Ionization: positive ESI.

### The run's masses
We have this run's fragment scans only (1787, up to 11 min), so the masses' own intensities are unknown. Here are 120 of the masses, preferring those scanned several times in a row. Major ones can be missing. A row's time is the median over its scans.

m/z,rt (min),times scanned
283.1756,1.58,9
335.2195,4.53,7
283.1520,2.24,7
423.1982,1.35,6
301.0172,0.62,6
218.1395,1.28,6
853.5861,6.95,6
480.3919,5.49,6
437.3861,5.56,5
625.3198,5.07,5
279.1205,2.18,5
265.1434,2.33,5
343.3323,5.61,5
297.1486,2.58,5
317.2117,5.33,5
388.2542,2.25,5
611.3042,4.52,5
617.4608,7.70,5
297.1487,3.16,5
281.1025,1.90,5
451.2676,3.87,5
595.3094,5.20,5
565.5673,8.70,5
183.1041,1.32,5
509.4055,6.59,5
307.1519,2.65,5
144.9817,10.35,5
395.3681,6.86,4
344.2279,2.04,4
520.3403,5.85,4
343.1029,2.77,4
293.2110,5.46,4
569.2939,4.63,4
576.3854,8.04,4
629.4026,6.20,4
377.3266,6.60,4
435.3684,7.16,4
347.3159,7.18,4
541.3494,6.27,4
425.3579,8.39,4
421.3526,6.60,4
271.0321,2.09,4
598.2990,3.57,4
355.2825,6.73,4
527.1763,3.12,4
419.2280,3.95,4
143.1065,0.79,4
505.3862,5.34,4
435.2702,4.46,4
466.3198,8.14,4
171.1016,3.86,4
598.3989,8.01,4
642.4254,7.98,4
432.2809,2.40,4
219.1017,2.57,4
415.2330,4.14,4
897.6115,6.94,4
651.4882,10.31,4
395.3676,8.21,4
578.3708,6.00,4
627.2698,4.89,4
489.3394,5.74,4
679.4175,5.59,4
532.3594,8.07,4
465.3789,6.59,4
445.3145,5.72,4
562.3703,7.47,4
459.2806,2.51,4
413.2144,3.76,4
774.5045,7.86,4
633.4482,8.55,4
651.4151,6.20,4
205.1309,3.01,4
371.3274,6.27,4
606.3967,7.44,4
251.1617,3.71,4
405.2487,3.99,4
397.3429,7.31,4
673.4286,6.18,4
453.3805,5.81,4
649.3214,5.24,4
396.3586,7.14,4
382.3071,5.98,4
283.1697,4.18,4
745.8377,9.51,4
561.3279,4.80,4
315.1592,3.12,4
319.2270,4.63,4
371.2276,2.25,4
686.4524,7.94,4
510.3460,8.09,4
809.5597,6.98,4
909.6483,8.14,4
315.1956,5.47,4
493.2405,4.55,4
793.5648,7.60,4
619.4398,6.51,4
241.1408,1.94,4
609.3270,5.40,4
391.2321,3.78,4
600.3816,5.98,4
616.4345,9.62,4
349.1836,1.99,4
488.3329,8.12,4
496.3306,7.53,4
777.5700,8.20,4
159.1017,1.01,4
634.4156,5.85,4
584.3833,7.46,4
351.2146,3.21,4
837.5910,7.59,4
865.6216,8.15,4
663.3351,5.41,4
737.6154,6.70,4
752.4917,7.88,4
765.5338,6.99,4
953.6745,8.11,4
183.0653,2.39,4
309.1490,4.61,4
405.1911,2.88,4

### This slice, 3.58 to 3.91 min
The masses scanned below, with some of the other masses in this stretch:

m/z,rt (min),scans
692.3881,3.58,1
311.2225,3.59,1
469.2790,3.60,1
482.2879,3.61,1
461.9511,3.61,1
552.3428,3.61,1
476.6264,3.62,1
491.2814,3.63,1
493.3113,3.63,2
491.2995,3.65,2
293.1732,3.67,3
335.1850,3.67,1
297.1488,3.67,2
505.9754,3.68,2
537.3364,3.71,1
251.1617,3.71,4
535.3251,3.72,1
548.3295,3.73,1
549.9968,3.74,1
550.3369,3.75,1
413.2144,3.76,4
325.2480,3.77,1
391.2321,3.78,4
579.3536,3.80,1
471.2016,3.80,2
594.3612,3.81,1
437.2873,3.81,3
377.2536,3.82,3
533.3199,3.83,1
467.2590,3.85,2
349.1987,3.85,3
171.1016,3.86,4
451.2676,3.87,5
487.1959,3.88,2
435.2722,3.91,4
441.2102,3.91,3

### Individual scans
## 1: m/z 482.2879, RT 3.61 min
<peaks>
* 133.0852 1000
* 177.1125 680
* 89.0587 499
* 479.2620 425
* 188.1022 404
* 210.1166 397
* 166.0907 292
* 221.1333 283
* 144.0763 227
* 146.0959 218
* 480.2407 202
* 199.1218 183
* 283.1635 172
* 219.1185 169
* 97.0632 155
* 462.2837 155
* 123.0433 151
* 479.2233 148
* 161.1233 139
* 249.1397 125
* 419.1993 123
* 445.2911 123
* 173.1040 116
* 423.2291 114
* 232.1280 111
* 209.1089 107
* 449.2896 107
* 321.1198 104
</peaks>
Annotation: Low-mass fragments fit 146.0959 C10H12N+, 144.0763 C5H10N3O2+. No confident formula. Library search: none.

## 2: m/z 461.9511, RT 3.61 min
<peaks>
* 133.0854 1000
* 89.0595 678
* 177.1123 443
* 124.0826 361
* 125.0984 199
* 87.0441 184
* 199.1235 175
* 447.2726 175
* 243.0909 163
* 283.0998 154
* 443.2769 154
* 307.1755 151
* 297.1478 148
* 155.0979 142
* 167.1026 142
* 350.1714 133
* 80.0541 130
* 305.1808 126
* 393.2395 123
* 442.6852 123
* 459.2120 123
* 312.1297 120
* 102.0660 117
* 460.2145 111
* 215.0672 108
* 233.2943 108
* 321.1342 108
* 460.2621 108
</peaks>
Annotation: Low-mass fragments fit 102.0660 C3H8N3O+, 89.0595 C4H9O2+, 87.0441 C4H7O2+. Commonly read as 89.0595 (polyethylene glycol unit), though other structures fit. No confident formula. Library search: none.

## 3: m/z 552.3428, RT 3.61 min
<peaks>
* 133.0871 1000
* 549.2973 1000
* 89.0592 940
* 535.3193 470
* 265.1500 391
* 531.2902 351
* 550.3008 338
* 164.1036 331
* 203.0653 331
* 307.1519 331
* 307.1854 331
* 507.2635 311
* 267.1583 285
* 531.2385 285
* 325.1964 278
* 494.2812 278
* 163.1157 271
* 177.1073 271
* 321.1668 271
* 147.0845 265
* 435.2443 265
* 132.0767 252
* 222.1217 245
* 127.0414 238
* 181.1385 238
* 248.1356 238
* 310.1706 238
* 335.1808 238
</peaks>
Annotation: Low-mass fragments fit 89.0592 C4H9O2+. Commonly read as 89.0592 (polyethylene glycol unit), though other structures fit. No confident formula. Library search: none.

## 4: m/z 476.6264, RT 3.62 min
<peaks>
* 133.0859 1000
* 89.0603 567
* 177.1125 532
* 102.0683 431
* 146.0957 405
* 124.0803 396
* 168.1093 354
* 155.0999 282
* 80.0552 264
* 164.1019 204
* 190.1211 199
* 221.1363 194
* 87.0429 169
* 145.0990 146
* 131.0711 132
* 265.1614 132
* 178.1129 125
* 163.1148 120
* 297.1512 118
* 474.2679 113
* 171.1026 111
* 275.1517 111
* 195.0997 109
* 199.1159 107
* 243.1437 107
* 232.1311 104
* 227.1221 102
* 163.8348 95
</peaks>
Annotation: Low-mass fragments fit 146.0957 C10H12N+, 133.0859 C6H13O3+, 89.0603 C4H9O2+. Commonly read as 133.0859 (polyethylene glycol unit), 89.0603 (polyethylene glycol unit), though other structures fit. No confident formula. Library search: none.

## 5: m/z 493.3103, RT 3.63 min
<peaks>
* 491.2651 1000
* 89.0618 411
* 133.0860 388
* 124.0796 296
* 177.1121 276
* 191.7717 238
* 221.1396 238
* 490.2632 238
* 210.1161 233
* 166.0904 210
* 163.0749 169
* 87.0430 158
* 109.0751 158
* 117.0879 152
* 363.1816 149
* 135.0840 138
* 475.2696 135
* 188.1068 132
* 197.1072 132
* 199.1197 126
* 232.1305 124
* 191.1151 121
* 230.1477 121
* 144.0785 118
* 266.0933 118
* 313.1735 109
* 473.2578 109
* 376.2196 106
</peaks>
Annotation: Low-mass fragments fit 133.0860 C6H13O3+, 109.0751 C6H9N2+. Commonly read as 133.0860 (polyethylene glycol unit), though other structures fit. No confident formula. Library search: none.

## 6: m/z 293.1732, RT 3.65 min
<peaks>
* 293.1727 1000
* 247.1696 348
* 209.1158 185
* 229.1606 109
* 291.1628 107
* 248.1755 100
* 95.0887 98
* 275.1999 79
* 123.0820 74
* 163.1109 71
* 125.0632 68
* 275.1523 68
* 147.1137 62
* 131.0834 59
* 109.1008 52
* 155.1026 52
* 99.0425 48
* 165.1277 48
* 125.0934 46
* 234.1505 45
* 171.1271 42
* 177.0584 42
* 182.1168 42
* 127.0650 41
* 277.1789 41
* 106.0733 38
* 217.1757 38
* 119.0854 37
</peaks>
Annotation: The ion is C17H25O4+. This scan alone may not settle the call.

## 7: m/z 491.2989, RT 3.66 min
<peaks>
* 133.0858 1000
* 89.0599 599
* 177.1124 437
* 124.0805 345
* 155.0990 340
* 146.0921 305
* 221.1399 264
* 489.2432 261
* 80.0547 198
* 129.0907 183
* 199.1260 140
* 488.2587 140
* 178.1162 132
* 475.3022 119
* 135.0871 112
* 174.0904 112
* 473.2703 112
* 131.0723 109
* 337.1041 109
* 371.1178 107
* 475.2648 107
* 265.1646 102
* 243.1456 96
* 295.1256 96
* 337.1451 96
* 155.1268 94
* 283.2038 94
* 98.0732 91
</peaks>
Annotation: Tentative composition C28H43O7+. This scan alone may not settle the call.

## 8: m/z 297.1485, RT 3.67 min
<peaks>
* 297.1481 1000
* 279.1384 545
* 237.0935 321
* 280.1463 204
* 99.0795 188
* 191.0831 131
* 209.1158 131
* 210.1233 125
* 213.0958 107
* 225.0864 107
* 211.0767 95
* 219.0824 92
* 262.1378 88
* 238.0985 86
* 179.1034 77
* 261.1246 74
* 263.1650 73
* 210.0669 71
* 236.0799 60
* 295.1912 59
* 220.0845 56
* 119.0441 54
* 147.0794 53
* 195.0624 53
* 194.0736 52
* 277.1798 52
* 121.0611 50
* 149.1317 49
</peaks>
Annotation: Mass differences fit H2O to 279.1384. Likely formula C19H20O3 ([M+H]+, ion C19H21O3+).

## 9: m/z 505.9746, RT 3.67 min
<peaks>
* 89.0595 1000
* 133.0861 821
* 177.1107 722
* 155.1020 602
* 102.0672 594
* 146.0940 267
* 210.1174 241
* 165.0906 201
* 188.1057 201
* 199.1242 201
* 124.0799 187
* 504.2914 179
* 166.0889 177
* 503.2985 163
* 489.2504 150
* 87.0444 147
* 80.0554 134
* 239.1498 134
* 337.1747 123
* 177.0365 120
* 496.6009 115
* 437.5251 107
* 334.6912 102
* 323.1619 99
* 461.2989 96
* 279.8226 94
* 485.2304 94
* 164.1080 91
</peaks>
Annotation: Low-mass fragments fit 133.0861 C6H13O3+, 89.0595 C4H9O2+, 87.0444 C4H7O2+. Commonly read as 133.0861 (polyethylene glycol unit), 89.0595 (polyethylene glycol unit), though other structures fit. No confident formula. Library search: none.

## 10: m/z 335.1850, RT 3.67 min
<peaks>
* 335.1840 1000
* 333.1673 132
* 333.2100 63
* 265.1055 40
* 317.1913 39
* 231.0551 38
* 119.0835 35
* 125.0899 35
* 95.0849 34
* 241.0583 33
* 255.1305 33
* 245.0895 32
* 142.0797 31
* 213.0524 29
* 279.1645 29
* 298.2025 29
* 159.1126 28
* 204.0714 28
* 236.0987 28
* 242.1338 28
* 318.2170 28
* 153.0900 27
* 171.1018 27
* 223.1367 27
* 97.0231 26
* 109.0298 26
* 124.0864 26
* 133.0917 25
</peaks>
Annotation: Tentative composition C19H27O5+.

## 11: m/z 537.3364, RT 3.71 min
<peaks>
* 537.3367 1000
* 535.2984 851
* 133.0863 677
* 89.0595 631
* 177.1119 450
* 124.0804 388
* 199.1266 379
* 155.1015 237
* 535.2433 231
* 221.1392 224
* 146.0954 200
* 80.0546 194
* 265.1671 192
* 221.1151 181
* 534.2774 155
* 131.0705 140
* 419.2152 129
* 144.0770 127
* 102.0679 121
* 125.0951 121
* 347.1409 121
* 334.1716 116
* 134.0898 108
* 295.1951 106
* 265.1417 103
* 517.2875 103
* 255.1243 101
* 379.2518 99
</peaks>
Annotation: Tentative composition C27H54O6PS+. This scan alone may not settle the call.

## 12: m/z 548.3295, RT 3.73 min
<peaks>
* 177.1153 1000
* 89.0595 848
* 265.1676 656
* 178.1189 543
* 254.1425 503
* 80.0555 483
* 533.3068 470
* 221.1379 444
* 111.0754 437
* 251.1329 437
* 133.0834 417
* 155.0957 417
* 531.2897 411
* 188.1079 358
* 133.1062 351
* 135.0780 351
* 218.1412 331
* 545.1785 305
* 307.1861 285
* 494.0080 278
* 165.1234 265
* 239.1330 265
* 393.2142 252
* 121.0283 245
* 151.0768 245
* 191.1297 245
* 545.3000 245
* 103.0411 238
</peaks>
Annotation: Low-mass fragments fit 165.1234 C6H17N2O3+, 89.0595 C4H9O2+. Commonly read as 89.0595 (polyethylene glycol unit), though other structures fit. No confident formula. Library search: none.

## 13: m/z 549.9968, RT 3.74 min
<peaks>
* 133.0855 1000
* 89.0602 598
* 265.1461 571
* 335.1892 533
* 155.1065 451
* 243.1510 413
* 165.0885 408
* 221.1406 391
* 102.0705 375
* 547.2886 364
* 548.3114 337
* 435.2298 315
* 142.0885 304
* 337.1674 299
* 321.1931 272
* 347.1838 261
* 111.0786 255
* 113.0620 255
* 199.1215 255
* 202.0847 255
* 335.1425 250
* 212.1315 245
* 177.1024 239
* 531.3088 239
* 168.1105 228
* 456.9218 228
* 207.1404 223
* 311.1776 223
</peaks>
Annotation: Low-mass fragments fit 155.1065 C9H15O2+, 133.0855 C6H13O3+, 89.0602 C4H9O2+. Commonly read as 133.0855 (polyethylene glycol unit), 89.0602 (polyethylene glycol unit), though other structures fit. No confident formula. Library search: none.

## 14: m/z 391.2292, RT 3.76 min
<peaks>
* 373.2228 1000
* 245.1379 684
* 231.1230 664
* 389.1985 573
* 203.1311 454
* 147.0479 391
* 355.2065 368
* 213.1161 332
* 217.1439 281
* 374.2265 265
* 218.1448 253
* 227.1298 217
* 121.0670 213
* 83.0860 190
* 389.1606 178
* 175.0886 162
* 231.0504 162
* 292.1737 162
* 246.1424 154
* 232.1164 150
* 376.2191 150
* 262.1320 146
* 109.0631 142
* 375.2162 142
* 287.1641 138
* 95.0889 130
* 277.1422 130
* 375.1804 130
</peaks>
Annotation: Mass differences fit 2 H2O to 355.2065. Tentative composition C20H33F2O5+.

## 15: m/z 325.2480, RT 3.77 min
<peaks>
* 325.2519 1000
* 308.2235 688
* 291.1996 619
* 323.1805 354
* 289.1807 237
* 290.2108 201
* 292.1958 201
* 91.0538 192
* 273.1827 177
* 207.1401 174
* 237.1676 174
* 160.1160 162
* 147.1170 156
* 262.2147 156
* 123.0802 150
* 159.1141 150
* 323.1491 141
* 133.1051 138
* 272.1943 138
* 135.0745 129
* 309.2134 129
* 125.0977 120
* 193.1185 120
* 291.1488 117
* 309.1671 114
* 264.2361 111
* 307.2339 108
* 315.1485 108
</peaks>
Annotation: Mass differences fit H2O + NH3 to 290.2108. Low-mass fragments fit 147.1170 C11H15+, 123.0802 C8H11O+, 91.0538 C7H7+. Commonly read as 91.0538 (benzyl or tropylium), though other structures fit. No confident formula. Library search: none.

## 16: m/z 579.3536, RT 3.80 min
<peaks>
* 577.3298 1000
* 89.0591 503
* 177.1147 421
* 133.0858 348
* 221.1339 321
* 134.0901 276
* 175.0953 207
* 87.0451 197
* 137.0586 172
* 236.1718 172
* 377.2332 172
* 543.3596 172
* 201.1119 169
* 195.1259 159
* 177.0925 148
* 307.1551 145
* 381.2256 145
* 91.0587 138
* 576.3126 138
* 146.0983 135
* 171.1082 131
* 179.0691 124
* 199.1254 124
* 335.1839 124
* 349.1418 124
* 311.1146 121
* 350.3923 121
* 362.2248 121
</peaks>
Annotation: Tentative composition C32H51O9+.

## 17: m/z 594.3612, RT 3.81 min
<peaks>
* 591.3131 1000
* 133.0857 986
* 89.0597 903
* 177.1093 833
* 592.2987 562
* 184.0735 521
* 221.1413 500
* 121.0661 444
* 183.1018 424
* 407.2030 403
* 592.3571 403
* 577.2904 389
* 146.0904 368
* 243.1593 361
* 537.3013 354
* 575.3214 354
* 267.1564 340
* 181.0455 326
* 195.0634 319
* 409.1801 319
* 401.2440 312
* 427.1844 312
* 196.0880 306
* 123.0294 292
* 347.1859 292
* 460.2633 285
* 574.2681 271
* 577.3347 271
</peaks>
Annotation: Mass differences fit NH3 to 577.3347. Low-mass fragments fit 133.0857 C6H13O3+, 89.0597 C4H9O2+. Commonly read as 133.0857 (polyethylene glycol unit), 89.0597 (polyethylene glycol unit), though other structures fit. No confident formula. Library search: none.

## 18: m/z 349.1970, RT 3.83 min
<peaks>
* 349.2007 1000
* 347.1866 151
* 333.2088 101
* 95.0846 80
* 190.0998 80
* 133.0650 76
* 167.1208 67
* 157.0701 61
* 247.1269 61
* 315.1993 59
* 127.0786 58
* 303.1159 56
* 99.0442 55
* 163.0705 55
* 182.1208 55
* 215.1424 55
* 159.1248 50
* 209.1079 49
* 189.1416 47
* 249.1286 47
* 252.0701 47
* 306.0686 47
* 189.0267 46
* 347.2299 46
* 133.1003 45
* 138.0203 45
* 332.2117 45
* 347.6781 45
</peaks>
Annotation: Low-mass fragments fit 133.1003 C10H13+, 99.0442 C5H7O2+. No confident formula. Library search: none.

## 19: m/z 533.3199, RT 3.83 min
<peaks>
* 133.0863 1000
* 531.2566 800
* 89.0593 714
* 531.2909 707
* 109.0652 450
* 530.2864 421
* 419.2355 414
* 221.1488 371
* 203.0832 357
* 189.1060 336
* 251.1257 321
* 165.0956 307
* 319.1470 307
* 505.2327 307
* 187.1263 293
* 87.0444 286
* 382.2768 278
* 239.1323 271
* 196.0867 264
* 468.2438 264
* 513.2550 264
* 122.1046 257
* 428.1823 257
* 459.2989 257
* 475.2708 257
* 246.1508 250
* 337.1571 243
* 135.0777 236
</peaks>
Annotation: Low-mass fragments fit 133.0863 C6H13O3+, 109.0652 C7H9O+, 89.0593 C4H9O2+, 87.0444 C4H7O2+. Commonly read as 133.0863 (polyethylene glycol unit), 89.0593 (polyethylene glycol unit), though other structures fit. No confident formula. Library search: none.

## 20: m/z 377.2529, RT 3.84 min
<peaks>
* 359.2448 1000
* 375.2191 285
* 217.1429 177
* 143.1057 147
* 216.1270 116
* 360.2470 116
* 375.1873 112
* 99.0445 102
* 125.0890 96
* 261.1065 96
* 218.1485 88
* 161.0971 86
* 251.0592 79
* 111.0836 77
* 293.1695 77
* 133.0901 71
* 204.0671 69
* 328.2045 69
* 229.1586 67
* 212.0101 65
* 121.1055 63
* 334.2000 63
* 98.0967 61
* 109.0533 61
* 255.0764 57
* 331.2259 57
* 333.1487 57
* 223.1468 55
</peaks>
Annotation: Tentative composition C19H37O7+. This scan alone may not settle the call.

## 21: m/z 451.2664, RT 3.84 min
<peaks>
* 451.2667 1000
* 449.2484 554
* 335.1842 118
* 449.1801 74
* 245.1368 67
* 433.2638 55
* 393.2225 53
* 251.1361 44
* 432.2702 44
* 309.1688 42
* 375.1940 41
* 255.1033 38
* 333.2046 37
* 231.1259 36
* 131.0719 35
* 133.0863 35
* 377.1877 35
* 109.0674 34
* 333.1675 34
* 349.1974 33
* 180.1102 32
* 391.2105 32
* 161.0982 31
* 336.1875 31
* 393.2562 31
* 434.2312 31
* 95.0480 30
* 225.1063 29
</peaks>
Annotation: Tentative composition C23H40NaO7+. This scan alone may not settle the call.

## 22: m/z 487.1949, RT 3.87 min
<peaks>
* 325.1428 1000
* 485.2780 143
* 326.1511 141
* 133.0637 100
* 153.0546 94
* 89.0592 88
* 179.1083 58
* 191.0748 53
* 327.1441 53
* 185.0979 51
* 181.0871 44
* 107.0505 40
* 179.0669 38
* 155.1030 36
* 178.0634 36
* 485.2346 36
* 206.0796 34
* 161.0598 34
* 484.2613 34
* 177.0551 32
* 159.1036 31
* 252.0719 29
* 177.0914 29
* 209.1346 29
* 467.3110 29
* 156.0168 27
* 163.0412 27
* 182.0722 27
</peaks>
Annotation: Mass differences fit C6H10O5 to 325.1428. Tentative composition C26H31O9+. This scan alone may not settle the call.

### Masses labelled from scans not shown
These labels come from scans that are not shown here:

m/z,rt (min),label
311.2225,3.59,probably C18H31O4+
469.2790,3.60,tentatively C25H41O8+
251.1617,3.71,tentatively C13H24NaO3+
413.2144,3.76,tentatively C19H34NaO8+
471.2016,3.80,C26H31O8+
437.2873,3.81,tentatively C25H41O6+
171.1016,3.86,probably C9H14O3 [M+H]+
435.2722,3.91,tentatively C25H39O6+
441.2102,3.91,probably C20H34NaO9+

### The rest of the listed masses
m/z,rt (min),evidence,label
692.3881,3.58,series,"probably an ethoxylated polymer, one of a series with steps of C2H4O"
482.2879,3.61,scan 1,not assigned
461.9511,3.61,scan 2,not assigned
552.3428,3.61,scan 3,not assigned
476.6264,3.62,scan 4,not assigned
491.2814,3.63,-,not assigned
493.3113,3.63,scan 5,not assigned
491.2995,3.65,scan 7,tentatively C28H43O7+
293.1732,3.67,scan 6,probably C17H25O4+
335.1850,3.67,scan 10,tentatively C19H27O5+
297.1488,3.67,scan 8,probably C19H20O3 [M+H]+
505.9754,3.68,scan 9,not assigned
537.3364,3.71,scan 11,tentatively C27H54O6PS+
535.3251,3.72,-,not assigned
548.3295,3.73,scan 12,not assigned
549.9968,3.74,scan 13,not assigned
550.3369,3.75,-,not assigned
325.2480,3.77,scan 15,not assigned
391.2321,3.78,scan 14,tentatively C20H33F2O5+
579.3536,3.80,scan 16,tentatively C32H51O9+
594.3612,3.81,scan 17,not assigned
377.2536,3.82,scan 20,tentatively C19H37O7+
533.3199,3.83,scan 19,not assigned
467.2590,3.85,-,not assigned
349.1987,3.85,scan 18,not assigned
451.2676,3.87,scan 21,tentatively C23H40NaO7+
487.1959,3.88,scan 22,tentatively C26H31O9+